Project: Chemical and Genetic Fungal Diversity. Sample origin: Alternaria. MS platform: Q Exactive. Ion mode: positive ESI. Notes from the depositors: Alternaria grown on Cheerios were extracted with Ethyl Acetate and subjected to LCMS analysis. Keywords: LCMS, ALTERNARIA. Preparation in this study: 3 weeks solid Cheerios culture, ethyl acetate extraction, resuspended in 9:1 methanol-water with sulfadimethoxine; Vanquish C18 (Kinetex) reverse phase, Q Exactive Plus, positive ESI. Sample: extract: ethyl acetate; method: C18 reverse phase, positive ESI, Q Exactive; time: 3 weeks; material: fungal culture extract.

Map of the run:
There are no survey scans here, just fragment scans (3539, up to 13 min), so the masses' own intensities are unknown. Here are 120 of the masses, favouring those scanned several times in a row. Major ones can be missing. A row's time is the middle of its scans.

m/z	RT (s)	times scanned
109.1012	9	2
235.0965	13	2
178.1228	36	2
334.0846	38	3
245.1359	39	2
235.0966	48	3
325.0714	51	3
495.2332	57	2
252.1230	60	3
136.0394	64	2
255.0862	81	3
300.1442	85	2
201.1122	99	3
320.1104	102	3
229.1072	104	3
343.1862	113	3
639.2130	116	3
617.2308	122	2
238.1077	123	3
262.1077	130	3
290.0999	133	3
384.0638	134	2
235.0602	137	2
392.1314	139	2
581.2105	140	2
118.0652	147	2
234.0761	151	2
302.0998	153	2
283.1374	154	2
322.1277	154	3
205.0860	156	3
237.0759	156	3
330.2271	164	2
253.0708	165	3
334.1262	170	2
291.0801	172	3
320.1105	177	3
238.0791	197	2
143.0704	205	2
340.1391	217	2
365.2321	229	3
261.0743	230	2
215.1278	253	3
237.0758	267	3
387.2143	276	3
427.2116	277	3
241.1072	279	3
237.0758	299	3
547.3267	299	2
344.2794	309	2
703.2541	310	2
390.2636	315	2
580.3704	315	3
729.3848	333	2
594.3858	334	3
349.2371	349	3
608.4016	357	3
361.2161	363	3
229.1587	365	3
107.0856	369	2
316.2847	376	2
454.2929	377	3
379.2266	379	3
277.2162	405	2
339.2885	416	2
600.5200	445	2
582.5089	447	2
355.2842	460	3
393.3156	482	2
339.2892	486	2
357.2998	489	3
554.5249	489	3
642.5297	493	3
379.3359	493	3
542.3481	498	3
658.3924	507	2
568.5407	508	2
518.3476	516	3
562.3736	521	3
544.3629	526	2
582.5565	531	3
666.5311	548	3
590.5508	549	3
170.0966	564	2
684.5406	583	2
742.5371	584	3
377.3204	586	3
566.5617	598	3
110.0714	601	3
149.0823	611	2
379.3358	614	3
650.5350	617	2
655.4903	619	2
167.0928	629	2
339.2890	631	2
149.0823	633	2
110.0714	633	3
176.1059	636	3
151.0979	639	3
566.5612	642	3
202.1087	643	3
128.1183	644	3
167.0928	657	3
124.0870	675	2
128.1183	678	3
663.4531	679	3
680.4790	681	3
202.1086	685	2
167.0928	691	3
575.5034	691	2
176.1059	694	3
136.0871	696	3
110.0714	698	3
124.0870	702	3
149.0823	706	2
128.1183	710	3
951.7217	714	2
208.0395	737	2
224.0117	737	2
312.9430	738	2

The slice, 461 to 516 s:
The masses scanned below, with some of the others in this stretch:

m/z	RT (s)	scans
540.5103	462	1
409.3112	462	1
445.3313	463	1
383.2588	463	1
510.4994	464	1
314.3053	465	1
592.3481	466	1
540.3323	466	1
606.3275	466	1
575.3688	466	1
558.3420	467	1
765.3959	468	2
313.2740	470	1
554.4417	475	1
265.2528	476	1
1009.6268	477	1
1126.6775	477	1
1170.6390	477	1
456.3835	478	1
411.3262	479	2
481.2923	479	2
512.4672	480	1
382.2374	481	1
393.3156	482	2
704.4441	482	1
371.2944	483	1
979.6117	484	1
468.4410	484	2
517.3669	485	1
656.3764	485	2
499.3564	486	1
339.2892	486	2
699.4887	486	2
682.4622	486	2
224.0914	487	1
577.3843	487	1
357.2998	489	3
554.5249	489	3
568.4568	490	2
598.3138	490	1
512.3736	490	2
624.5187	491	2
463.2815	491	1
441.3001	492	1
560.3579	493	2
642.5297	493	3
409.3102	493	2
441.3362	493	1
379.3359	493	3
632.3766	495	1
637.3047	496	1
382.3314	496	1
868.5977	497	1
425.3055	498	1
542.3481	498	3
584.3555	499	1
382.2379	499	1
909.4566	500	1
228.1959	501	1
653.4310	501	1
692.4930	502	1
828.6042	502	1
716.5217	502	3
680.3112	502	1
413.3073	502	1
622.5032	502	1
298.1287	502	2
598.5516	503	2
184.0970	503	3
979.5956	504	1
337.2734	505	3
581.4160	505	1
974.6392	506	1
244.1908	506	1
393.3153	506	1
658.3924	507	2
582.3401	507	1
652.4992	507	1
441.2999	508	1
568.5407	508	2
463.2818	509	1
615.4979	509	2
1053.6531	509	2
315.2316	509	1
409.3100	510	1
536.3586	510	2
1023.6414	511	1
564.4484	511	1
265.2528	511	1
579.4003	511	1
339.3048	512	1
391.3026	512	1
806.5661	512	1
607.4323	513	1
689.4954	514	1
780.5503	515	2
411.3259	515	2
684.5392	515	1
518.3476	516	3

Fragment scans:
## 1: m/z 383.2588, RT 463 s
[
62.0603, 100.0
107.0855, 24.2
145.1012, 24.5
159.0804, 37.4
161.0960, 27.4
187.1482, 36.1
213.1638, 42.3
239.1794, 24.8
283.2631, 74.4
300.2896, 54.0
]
Ion formula probably C25H35O3+. Possibly formed in the source.
Fragment ions: 107.0855: C8H11+; 145.1012: C11H13+; 159.0804: C11H11O+; 161.0960: C11H13O+; 187.1482: C14H19+ (C11H16O3 lost); 213.1638: C16H21+ (C9H14O3 lost); 239.1794: C18H23+ (C7H12O3 lost)

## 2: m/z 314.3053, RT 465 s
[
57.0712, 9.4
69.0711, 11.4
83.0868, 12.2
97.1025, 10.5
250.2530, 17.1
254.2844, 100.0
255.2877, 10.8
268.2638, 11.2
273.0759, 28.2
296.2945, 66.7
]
Ion C19H40NO2+, likely [M+H]+ of C19H39NO2; structure open.
Fragment ions: 250.2530: C17H32N+; 254.2844: C17H36N+ (C2H4O2 lost); 268.2638: C17H34NO+ (C2H6O lost); 296.2945: C19H38NO+ (H2O lost)

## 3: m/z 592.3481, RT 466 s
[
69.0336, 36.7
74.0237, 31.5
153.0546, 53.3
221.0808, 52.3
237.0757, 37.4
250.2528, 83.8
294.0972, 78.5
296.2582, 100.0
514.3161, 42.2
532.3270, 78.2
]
Ion formula C32H50NO9+; adduct and structure open.
Fragment ions: 69.0336: C4H5O+; 74.0237: C2H4NO2+; 153.0546: C8H9O3+; 221.0808: C12H13O4+; 237.0757: C12H13O5+; 250.2528: C17H32N+; 294.0972: C14H16NO6+; 296.2582: C18H34NO2+; 514.3161: C30H44NO6+ (C2H6O3 lost); 532.3270: C30H46NO7+ (C2H4O2 lost)

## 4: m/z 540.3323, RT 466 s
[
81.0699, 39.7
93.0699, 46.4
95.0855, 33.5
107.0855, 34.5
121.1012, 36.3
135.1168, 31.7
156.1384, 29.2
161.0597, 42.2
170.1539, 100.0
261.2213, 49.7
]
Ion formula C32H46NO6+; adduct and structure open. Another ion of the same compound would help confirm this.
Fragment ions: 81.0699: C6H9+; 93.0699: C7H9+; 95.0855: C7H11+; 107.0855: C8H11+; 135.1168: C10H15+; 156.1384: C9H18NO+; 161.0597: C10H9O2+; 170.1539: C10H20NO+; 261.2213: C18H29O+

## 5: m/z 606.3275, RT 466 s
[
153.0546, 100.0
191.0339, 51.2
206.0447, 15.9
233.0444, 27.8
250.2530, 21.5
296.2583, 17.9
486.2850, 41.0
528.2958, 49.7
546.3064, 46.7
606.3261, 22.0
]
Ion formula C32H48NO10+; adduct and structure open.
Fragment ions: 153.0546: C8H9O3+; 191.0339: C10H7O4+; 206.0447: C10H8NO4+; 233.0444: C12H9O5+; 250.2530: C17H32N+; 296.2583: C18H34NO2+; 486.2850: C28H40NO6+ (C4H8O4 lost); 528.2958: C30H42NO7+ (C2H6O3 lost); 546.3064: C30H44NO8+ (C2H4O2 lost); 606.3261: C32H48NO10+ precursor

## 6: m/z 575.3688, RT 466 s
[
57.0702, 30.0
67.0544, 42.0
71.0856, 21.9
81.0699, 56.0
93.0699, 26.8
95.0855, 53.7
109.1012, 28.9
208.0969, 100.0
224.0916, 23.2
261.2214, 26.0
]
Ion formula C32H51N2O7+; adduct and structure open. Another ion of the same compound would help confirm this.
Fragment ions: 57.0702: C4H9+; 67.0544: C5H7+; 71.0856: C5H11+; 81.0699: C6H9+; 93.0699: C7H9+; 95.0855: C7H11+; 109.1012: C8H13+; 208.0969: C11H14NO3+; 224.0916: C11H14NO4+; 261.2214: C18H29O+

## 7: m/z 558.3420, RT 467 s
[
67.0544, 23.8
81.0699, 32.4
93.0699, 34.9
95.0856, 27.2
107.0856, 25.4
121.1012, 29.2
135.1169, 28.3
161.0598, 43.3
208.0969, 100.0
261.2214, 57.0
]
Ion C32H48NO7+, likely [M+H]+ of C32H47NO7; structure open.
Fragment ions: 67.0544: C5H7+; 81.0699: C6H9+; 93.0699: C7H9+; 95.0856: C7H11+; 107.0856: C8H11+; 135.1169: C10H15+; 161.0598: C10H9O2+; 208.0969: C11H14NO3+; 261.2214: C18H29O+

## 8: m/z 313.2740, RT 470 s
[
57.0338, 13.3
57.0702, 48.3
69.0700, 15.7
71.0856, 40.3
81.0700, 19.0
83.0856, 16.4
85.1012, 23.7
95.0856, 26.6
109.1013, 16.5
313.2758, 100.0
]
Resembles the [M+H-H2O]+ spectrum of MG 12:0 (m/z 257.2111); the precursor differs by +C4H8. That gives C19H37O3+. Most simply C4H8 more (longer chain), position undetermined. The formula is firmer than the structure.
Fragment ions: 57.0338: C3H5O+; 57.0702: C4H9+; 69.0700: C5H9+; 71.0856: C5H11+; 81.0700: C6H9+; 83.0856: C6H11+; 85.1012: C6H13+; 95.0856: C7H11+; 109.1013: C8H13+; 313.2758: C19H37O3+ precursor

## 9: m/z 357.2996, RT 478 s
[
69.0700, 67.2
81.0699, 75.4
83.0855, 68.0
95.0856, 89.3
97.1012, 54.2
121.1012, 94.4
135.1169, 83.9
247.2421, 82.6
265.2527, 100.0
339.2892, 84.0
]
C21H40O4, seen as [M+H]+: MG 18:1. The chain is known only by its carbons and double bonds. (monoacylglycerol).
Fragment ions: 69.0700: C5H9+; 81.0699: C6H9+; 83.0855: C6H11+; 95.0856: C7H11+; 97.1012: C7H13+; 135.1169: C10H15+; 247.2421: C18H31+; 265.2527: C18H33O+ (C3H8O3 lost); 339.2892: C21H39O3+ (H2O lost)

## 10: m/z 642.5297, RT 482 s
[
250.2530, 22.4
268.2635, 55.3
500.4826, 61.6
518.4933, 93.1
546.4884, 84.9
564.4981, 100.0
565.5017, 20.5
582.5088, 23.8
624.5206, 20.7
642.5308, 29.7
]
Ion formula probably C37H72NO7+.
Fragment ions: 250.2530: C17H32N+; 268.2635: C17H34NO+; 500.4826: C34H62NO+; 518.4933: C34H64NO2+ (C3H8O5 lost); 546.4884: C35H64NO3+; 564.4981: C35H66NO4+ (C2H6O3 lost); 582.5088: C35H68NO5+ (C2H4O2 lost); 624.5206: C37H70NO6+ (H2O lost); 642.5308: C37H72NO7+ precursor

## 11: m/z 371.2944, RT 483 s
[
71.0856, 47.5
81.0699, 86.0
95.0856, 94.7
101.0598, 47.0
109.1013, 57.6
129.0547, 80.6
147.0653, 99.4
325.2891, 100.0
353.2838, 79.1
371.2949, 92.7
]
Ion formula C25H39O2+; adduct and structure open.
Fragment ions: 71.0856: C5H11+; 81.0699: C6H9+; 95.0856: C7H11+; 101.0598: C5H9O2+; 109.1013: C8H13+; 325.2891: C24H37+ (CH2O2 lost); 353.2838: C25H37O+ (H2O lost); 371.2949: C25H39O2+ precursor

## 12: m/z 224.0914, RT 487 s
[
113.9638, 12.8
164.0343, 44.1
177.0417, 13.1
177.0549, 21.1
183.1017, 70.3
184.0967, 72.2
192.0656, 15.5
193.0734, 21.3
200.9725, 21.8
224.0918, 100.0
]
Ion formula probably C11H14NO4+.
Fragment ions: 164.0343: C8H6NO3+ (C3H8O lost); 177.0417: C9H7NO3+•; 177.0549: C10H9O3+ (CH5NO lost); 192.0656: C10H10NO3+ (CH4O lost); 193.0734: C10H11NO3+•; 224.0918: C11H14NO4+ precursor

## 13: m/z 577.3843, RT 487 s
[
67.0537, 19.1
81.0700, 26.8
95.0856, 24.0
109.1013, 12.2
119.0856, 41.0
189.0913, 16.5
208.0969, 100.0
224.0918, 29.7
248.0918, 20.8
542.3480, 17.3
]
Ion C32H53N2O7+, likely [M+NH4]+ of C32H49NO7; structure open.
Fragment ions: 67.0537: C5H7+; 81.0700: C6H9+; 95.0856: C7H11+; 109.1013: C8H13+; 119.0856: C9H11+; 189.0913: C12H13O2+; 208.0969: C11H14NO3+; 224.0918: C11H14NO4+; 248.0918: C13H14NO4+; 542.3480: C32H48NO6+ (H2O + NH3 lost)

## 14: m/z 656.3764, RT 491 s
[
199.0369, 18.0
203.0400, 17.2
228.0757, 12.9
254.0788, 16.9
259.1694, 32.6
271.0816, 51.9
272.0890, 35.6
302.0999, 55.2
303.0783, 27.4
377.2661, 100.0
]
Formula candidates: C35H55NNaO9+, score 0.10. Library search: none.

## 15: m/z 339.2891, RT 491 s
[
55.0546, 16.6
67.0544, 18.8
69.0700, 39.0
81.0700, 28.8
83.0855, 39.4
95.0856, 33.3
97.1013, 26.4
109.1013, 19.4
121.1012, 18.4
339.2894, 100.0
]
This mass peaks at the same time as that of scan 9, and the two masses fit one molecule, C21H40O4, as [M+H]+ there and [M+H-H2O]+ here. So this ion is probably C21H39O3+.
Fragment ions: 55.0546: C4H7+; 67.0544: C5H7+; 69.0700: C5H9+; 81.0700: C6H9+; 83.0855: C6H11+; 95.0856: C7H11+; 97.1013: C7H13+; 109.1013: C8H13+; 339.2894: C21H39O3+ precursor

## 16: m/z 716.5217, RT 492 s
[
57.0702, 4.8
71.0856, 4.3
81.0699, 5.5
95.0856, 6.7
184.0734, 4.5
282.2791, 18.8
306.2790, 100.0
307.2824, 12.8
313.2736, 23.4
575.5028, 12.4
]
[M+H]+ of PE 34:2, C39H74NO8P.
Fragment ions: 57.0702: C4H9+; 71.0856: C5H11+; 81.0699: C6H9+; 95.0856: C7H11+; 184.0734: C5H15NO4P+; 282.2791: C18H36NO+; 306.2790: C20H36NO+; 313.2736: C19H37O3+; 575.5028: C37H67O4+ (C2H8NO4P lost)

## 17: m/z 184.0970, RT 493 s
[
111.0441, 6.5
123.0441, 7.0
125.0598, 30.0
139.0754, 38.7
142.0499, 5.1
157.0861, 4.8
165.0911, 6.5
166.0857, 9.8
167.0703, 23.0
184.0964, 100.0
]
Ion C9H14NO3+, likely [M+H]+ of C9H13NO3; structure open.
Fragment ions: 111.0441: C6H7O2+ (C3H7NO lost); 123.0441: C7H7O2+ (C2H7NO lost); 125.0598: C7H9O2+ (C2H5NO lost); 139.0754: C8H11O2+ (CH3NO lost); 142.0499: C6H8NO3+ (C3H6 lost); 157.0861: C8H13O3+ (HCN lost); 166.0857: C9H12NO2+ (H2O lost); 167.0703: C9H11O3+ (NH3 lost); 184.0964: C9H14NO3+ precursor
Structure candidates for C9H13NO3 [M+H]+, most likely first: 3-Aipta, CC(=O)C1=C(O)C(C(C)C)NC1=O 20%; something else 80%

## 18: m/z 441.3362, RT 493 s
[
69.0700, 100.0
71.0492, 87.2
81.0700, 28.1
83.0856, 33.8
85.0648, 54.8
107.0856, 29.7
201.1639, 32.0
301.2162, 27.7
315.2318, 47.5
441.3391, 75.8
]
Ion formula C29H45O3+; adduct and structure open.
Fragment ions: 69.0700: C5H9+; 71.0492: C4H7O+; 81.0700: C6H9+; 83.0856: C6H11+; 85.0648: C5H9O+; 107.0856: C8H11+; 201.1639: C15H21+; 301.2162: C20H29O2+ (C9H16O lost); 315.2318: C21H31O2+ (C8H14O lost); 441.3391: C29H45O3+ precursor

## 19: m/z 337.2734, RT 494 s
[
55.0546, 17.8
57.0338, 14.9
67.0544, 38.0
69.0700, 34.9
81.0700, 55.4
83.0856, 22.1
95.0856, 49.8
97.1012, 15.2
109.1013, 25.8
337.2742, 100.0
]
Ion formula C21H37O3+; adduct and structure open.
Fragment ions: 55.0546: C4H7+; 57.0338: C3H5O+; 67.0544: C5H7+; 69.0700: C5H9+; 81.0700: C6H9+; 83.0856: C6H11+; 95.0856: C7H11+; 97.1012: C7H13+; 109.1013: C8H13+; 337.2742: C21H37O3+ precursor

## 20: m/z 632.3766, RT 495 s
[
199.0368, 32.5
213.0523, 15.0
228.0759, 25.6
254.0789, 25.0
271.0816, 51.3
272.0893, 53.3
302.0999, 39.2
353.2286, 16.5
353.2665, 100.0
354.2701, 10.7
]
Formula: undetermined. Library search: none.

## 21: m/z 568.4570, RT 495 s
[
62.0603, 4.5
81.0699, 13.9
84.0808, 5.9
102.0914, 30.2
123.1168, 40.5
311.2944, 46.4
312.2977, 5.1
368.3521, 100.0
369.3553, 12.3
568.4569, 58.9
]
Ion formula C33H62NO6+; adduct and structure open. Class: Fatty Acyls.
Fragment ions: 62.0603: C2H8NO+; 81.0699: C6H9+; 84.0808: C5H10N+; 102.0914: C5H12NO+; 123.1168: C9H15+; 311.2944: C20H39O2+; 368.3521: C23H46NO2+; 568.4569: C33H62NO6+ precursor

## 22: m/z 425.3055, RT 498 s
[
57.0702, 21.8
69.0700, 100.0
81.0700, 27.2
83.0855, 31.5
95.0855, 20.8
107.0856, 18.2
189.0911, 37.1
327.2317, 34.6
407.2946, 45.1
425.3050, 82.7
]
Ion formula C28H41O3+; adduct and structure open.
Fragment ions: 57.0702: C4H9+; 69.0700: C5H9+; 81.0700: C6H9+; 83.0855: C6H11+; 95.0855: C7H11+; 107.0856: C8H11+; 189.0911: C12H13O2+; 327.2317: C22H31O2+ (C6H10O lost); 407.2946: C28H39O2+ (H2O lost); 425.3050: C28H41O3+ precursor

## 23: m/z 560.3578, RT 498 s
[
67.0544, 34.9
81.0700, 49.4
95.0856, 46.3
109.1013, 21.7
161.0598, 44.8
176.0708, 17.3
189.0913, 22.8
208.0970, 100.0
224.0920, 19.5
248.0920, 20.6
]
Ion formula C32H50NO7+; adduct and structure open.
Fragment ions: 67.0544: C5H7+; 81.0700: C6H9+; 95.0856: C7H11+; 109.1013: C8H13+; 161.0598: C10H9O2+; 176.0708: C10H10NO2+; 189.0913: C12H13O2+; 208.0970: C11H14NO3+; 224.0920: C11H14NO4+; 248.0920: C13H14NO4+

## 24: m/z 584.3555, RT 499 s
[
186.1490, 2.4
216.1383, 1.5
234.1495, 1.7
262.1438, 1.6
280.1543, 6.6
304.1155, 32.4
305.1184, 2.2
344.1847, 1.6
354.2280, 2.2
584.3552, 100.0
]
Formula candidates: C32H51NNaO7+, score 0.16. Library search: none.

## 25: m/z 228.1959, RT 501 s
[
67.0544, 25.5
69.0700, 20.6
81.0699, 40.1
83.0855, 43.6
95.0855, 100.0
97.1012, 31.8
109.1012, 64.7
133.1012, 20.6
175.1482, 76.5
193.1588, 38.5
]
Ion formula C13H26NO2+; adduct and structure open. Class: Fatty Acyls.
Fragment ions: 67.0544: C5H7+ (C8H19NO2 lost); 69.0700: C5H9+ (C8H17NO2 lost); 81.0699: C6H9+ (C7H17NO2 lost); 83.0855: C6H11+ (C7H15NO2 lost); 95.0855: C7H11+ (C6H15NO2 lost); 97.1012: C7H13+ (C6H13NO2 lost); 109.1012: C8H13+ (C5H13NO2 lost); 133.1012: C10H13+; 175.1482: C13H19+ (2 H2O + NH3 lost); 193.1588: C13H21O+ (H2O + NH3 lost)

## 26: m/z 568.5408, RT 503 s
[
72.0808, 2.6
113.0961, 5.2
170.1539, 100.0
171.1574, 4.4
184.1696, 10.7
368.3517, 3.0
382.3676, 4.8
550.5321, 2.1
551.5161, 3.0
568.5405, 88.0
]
Level 4: C34H69N3O3 | [M+H]+.
Fragment ions: 113.0961: C7H13O+; 170.1539: C10H20NO+; 184.1696: C11H22NO+; 382.3676: C24H48NO2+ (C10H22N2O lost); 568.5405: C34H70N3O3+ precursor

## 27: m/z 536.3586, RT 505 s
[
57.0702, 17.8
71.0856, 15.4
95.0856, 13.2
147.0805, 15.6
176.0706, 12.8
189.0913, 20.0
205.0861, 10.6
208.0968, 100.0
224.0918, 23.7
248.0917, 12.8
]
Ion C30H50NO7+, likely [M+H]+ of C30H49NO7; structure open.
Fragment ions: 57.0702: C4H9+; 71.0856: C5H11+; 95.0856: C7H11+; 147.0805: C10H11O+; 176.0706: C10H10NO2+; 189.0913: C12H13O2+; 205.0861: C12H13O3+; 208.0968: C11H14NO3+; 224.0918: C11H14NO4+; 248.0917: C13H14NO4+

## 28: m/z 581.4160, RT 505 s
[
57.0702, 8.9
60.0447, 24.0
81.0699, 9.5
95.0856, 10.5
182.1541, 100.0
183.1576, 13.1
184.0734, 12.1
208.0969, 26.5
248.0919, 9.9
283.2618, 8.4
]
Formula candidates: C32H57N2O7+, score 0.73. Assuming C32H57N2O7+: fragment formulas: 248.0919 C13H14NO4+, 208.0969 C11H14NO3+, 182.1541 C11H20NO+, 95.0856 C7H11+, 81.0699 C6H9+, 60.0447 C2H6NO+, 57.0702 C4H9+. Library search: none.

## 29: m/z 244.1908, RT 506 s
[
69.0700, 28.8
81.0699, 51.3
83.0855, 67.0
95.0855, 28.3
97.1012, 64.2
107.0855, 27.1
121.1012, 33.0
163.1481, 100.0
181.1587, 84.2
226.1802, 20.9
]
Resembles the [M+H]+ spectrum of Brassylic acid (O=C(O)CCCCCCCCCCCC(=O)O, m/z 245.1747); the precursor differs by +HN -O. Formula C13H25NO3, [M+H]+. Suggests O replaced by NH (such as acid to amide). The link is tentative.
Fragment ions: 69.0700: C5H9+ (C8H17NO3 lost); 81.0699: C6H9+ (C7H17NO3 lost); 83.0855: C6H11+ (C7H15NO3 lost); 95.0855: C7H11+ (C6H15NO3 lost); 97.1012: C7H13+ (C6H13NO3 lost); 107.0855: C8H11+; 163.1481: C12H19+; 181.1587: C12H21O+ (CH5NO2 lost); 226.1802: C13H24NO2+ (H2O lost)

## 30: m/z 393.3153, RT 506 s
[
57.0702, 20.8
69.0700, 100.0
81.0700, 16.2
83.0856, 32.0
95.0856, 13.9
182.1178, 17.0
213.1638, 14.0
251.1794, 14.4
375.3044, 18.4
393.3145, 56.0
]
Ion formula C28H41O+; adduct and structure open. Class: Steroids and steroid derivatives.
Fragment ions: 57.0702: C4H9+; 69.0700: C5H9+; 81.0700: C6H9+; 83.0856: C6H11+; 95.0856: C7H11+; 213.1638: C16H21+ (C12H20O lost); 251.1794: C19H23+ (C9H18O lost); 375.3044: C28H39+ (H2O lost); 393.3145: C28H41O+ precursor

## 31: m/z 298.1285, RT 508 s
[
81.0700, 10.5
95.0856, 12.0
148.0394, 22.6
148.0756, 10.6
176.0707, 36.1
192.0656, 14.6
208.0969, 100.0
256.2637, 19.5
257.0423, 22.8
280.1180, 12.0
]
Ion formula probably C14H20NO6+.
Fragment ions: 81.0700: C6H9+; 95.0856: C7H11+; 148.0394: C8H6NO2+ (C6H14O4 lost); 148.0756: C9H10NO+ (C5H10O5 lost); 176.0707: C10H10NO2+ (C4H10O4 lost); 192.0656: C10H10NO3+ (C4H10O3 lost); 208.0969: C11H14NO3+ (C3H6O3 lost); 280.1180: C14H18NO5+ (H2O lost)

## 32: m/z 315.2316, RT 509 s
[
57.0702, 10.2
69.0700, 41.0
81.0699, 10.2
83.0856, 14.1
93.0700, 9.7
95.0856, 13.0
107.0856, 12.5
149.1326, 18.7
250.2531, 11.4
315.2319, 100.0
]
Ion formula C21H31O2+; adduct and structure open.
Fragment ions: 57.0702: C4H9+; 69.0700: C5H9+; 81.0699: C6H9+; 83.0856: C6H11+; 93.0700: C7H9+; 95.0856: C7H11+; 107.0856: C8H11+; 149.1326: C11H17+ (C10H14O2 lost); 315.2319: C21H31O2+ precursor

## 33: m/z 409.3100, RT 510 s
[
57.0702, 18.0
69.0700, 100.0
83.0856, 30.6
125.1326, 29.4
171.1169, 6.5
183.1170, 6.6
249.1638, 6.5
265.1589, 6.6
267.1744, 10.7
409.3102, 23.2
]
Ion formula C28H41O2+; adduct and structure open.
Fragment ions: 57.0702: C4H9+; 69.0700: C5H9+; 83.0856: C6H11+; 125.1326: C9H17+; 171.1169: C13H15+; 183.1170: C14H15+; 249.1638: C19H21+ (C9H20O2 lost); 265.1589: C19H21O+ (C9H20O lost); 267.1744: C19H23O+ (C9H18O lost); 409.3102: C28H41O2+ precursor
Structure candidates for C28H40O2 [M+H]+, most likely first: Tricholimbrin C, Cc1c2c(cc3c1CCC1(C)C3C(=O)CC1C(C)C=CC(C)C(C)C)CCC(O)C2 8%; Citreoanthrasteroide A, Cc1c2c(cc3c1C(=O)CC1(C)C3CCC1C(C)C=CC(C)C(C)C)CCC(O)C2 3%; something else 89%

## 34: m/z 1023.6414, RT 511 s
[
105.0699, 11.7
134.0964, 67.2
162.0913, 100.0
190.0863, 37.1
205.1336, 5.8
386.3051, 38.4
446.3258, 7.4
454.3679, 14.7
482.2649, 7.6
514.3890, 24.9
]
Fragments with one fitting formula: 134.0964 C9H12N+, 105.0699 C8H9+. Formula: undetermined. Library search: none.

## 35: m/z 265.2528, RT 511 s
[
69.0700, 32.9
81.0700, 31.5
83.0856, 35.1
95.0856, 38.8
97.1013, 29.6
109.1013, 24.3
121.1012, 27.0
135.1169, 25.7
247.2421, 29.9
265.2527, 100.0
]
Lipid FA 18:1 (C18H34O2, [M+H-H2O]+), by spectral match. The chain is known only by its carbons and double bonds. Compound class: fatty acid.
Fragment ions: 69.0700: C5H9+ (C13H24O lost); 81.0700: C6H9+ (C12H24O lost); 83.0856: C6H11+ (C12H22O lost); 95.0856: C7H11+ (C11H22O lost); 97.1013: C7H13+ (C11H20O lost); 109.1013: C8H13+ (C10H20O lost); 135.1169: C10H15+ (C8H18O lost); 247.2421: C18H31+ (H2O lost); 265.2527: C18H33O+ precursor

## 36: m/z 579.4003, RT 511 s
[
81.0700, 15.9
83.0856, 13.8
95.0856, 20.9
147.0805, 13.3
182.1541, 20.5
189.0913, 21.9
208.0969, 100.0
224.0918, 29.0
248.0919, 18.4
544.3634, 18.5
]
Ion C32H55N2O7+, likely [M+NH4]+ of C32H51NO7; structure open.
Fragment ions: 81.0700: C6H9+; 83.0856: C6H11+; 95.0856: C7H11+; 147.0805: C10H11O+; 182.1541: C11H20NO+; 189.0913: C12H13O2+; 208.0969: C11H14NO3+; 224.0918: C11H14NO4+; 248.0919: C13H14NO4+; 544.3634: C32H50NO6+ (H2O + NH3 lost)

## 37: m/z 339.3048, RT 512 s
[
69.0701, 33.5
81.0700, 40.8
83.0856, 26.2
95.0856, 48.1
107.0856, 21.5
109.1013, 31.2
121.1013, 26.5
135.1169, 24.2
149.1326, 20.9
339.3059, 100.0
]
Ion formula probably C25H39+.
Fragment ions: 69.0701: C5H9+; 81.0700: C6H9+; 83.0856: C6H11+; 95.0856: C7H11+; 107.0856: C8H11+; 109.1013: C8H13+; 135.1169: C10H15+; 149.1326: C11H17+ (C14H22 lost); 339.3059: C25H39+ precursor
Structure candidates for C25H42O2 [M+H-2H2O]+, most likely first: CC(=CCCC(C)C1CCC2(C)CC3(O)C(C)CCC3C(C)=CCC12)CO 11%; CC(=CCCC(C)C1(O)CCC(C)=CCC=C(C)CCC=C(C)CC1)CO 4%; something else 85%

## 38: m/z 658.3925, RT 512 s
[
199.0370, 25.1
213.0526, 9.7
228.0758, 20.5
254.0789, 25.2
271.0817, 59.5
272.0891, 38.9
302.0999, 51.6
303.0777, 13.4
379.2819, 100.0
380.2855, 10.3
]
Formula candidates: C35H57NNaO9+, score 0.19. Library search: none.

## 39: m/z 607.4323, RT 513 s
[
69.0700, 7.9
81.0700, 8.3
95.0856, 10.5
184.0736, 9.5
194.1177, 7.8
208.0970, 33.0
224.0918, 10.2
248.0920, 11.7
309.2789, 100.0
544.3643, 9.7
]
Fragments with one fitting formula: 95.0856 C7H11+, 81.0700 C6H9+, 69.0700 C5H9+. Formula candidates: C34H59N2O7+, score 0.30. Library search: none.

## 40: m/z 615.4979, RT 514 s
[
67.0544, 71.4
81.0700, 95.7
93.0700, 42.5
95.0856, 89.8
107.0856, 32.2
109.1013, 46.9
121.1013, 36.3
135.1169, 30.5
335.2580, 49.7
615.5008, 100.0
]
Ion formula C39H67O5+; adduct and structure open.
Fragment ions: 67.0544: C5H7+; 81.0700: C6H9+; 93.0700: C7H9+; 95.0856: C7H11+; 107.0856: C8H11+; 109.1013: C8H13+; 135.1169: C10H15+; 335.2580: C21H35O3+; 615.5008: C39H67O5+ precursor

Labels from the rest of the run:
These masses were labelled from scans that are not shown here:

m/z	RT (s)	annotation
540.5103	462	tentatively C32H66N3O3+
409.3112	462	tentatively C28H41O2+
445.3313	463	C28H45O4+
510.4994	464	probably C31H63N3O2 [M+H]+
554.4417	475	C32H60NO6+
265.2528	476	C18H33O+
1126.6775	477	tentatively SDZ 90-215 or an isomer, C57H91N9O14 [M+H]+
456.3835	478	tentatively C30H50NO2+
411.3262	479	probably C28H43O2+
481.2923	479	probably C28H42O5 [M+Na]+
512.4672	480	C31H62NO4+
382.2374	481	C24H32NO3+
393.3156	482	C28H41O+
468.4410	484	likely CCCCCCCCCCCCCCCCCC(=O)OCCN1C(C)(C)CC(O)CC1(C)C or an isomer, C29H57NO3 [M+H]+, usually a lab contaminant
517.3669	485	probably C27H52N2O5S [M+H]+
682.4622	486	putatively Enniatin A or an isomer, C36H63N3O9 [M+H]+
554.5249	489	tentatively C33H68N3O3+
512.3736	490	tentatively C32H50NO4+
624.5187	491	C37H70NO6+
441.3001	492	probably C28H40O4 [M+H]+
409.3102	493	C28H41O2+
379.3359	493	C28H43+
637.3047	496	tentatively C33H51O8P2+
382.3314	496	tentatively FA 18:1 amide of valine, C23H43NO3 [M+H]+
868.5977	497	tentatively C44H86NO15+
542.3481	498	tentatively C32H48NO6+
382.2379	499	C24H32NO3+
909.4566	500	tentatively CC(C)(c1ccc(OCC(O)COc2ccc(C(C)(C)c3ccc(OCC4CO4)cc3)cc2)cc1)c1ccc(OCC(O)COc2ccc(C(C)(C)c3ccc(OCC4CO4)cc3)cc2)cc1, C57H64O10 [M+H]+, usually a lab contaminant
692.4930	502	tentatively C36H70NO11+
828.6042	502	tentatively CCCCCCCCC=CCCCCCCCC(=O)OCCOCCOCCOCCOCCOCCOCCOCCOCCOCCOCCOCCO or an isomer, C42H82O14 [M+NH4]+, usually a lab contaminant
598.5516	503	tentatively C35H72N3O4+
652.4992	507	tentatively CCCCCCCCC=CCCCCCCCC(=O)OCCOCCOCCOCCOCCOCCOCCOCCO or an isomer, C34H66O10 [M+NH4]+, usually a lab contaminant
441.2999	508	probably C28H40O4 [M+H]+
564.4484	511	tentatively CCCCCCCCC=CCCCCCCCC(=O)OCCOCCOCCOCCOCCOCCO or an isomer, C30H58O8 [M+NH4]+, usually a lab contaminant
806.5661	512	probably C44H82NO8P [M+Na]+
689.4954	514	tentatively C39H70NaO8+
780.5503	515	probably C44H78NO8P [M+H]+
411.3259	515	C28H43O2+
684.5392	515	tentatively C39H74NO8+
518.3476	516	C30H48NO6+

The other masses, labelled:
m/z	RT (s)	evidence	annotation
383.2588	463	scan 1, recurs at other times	tentatively C25H35O3+ (perhaps background, or a peak's tail)
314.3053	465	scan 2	probably C19H39NO2 [M+H]+
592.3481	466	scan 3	C32H50NO9+
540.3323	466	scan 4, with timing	probably [M+H-H2O]+ of the molecule that gives 558.3420 (C32H47NO7)
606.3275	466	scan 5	C32H48NO10+
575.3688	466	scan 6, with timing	probably [M+NH4]+ of the molecule that gives 558.3420 (C32H47NO7)
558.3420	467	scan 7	probably C32H47NO7 [M+H]+
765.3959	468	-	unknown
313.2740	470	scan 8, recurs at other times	C19H37O3+ (perhaps background, or a peak's tail)
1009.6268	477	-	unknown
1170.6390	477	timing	probably [M+2Na-H]+ of the molecule that gives 1126.6775 (tentatively SDZ 90-215 or an isomer)
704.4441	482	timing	probably [M+Na]+ of the molecule that gives 682.4622 (putatively Enniatin A or an isomer)
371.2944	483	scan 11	C25H39O2+
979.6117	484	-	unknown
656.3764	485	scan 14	unknown
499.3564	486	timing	probably [M+H-H2O]+ of the molecule that gives 517.3669 (C27H52N2O5S)
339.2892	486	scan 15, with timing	probably [M+H-H2O]+ of the molecule that gives 357.2998 (putatively MG 18:1)
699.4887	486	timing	probably [M+NH4]+ of the molecule that gives 682.4622 (putatively Enniatin A or an isomer)
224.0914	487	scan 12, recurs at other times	tentatively C11H14NO4+ (perhaps background, or a peak's tail)
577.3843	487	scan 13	probably C32H49NO7 [M+NH4]+
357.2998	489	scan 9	putatively MG 18:1, C21H40O4 [M+H]+
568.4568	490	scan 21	C33H62NO6+
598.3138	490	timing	probably [M+K]+ of the molecule that gives 577.3843 (C32H49NO7)
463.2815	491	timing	probably [M+Na]+ of the molecule that gives 441.3001 (C28H40O4)
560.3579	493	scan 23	C32H50NO7+
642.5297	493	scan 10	tentatively C37H72NO7+
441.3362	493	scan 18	C29H45O3+
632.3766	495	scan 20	unknown
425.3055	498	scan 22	C28H41O3+
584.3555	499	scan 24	unknown
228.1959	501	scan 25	C13H26NO2+
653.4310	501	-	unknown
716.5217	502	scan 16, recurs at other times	PE 34:2, C39H74NO8P [M+H]+ (perhaps background, or a peak's tail)
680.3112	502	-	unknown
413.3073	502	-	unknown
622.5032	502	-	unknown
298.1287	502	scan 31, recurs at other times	tentatively C14H20NO6+ (perhaps background, or a peak's tail)
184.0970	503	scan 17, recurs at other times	probably C9H13NO3 [M+H]+ (perhaps background, or a peak's tail)
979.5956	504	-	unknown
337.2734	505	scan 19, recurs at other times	C21H37O3+ (perhaps background, or a peak's tail)
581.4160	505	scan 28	unknown
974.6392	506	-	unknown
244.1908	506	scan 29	probably C13H25NO3 [M+H]+
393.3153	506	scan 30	C28H41O+
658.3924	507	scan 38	unknown
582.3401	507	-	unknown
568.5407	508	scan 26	probably C34H69N3O3 [M+H]+
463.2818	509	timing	probably [M+Na]+ of the molecule that gives 441.2999 (C28H40O4)
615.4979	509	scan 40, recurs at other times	C39H67O5+ (perhaps background, or a peak's tail)
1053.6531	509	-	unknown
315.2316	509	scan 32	C21H31O2+
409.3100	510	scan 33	C28H41O2+
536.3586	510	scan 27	probably C30H49NO7 [M+H]+
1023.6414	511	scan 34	unknown
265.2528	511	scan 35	putatively FA 18:1, C18H34O2 [M+H-H2O]+
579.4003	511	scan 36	probably C32H51NO7 [M+NH4]+
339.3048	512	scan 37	tentatively C25H39+
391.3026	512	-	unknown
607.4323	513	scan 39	unknown

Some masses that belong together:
- At 467 s, 3 masses probably come from one molecule, C32H47NO7: 558.3420 [M+H]+, 575.3688 [M+NH4]+ and 540.3323 [M+H-H2O]+.
- At 477 s, 2 masses probably come from one molecule, tentatively SDZ 90-215 or an isomer (C57H91N9O14): 1126.6775 [M+H]+ and 1170.6390 [M+2Na-H]+.
- At 485 s, 2 masses probably come from one molecule, C27H52N2O5S: 517.3669 [M+H]+ and 499.3564 [M+H-H2O]+.
- At 486 s, 3 masses probably come from one molecule, putatively Enniatin A or an isomer (C36H63N3O9): 682.4622 [M+H]+, 704.4441 [M+Na]+ and 699.4887 [M+NH4]+.
- At 487 s, 2 masses probably come from one molecule, C32H49NO7: 577.3843 [M+NH4]+ and 598.3138 [M+K]+.
- At 489 s, 2 masses probably come from one molecule, putatively MG 18:1 (C21H40O4): 357.2998 [M+H]+ and 339.2892 [M+H-H2O]+.
- At 492 s, 2 masses probably come from one molecule, C28H40O4: 441.3001 [M+H]+ and 463.2815 [M+Na]+.
- At 508 s, 2 masses probably come from one molecule, C28H40O4: 441.2999 [M+H]+ and 463.2818 [M+Na]+.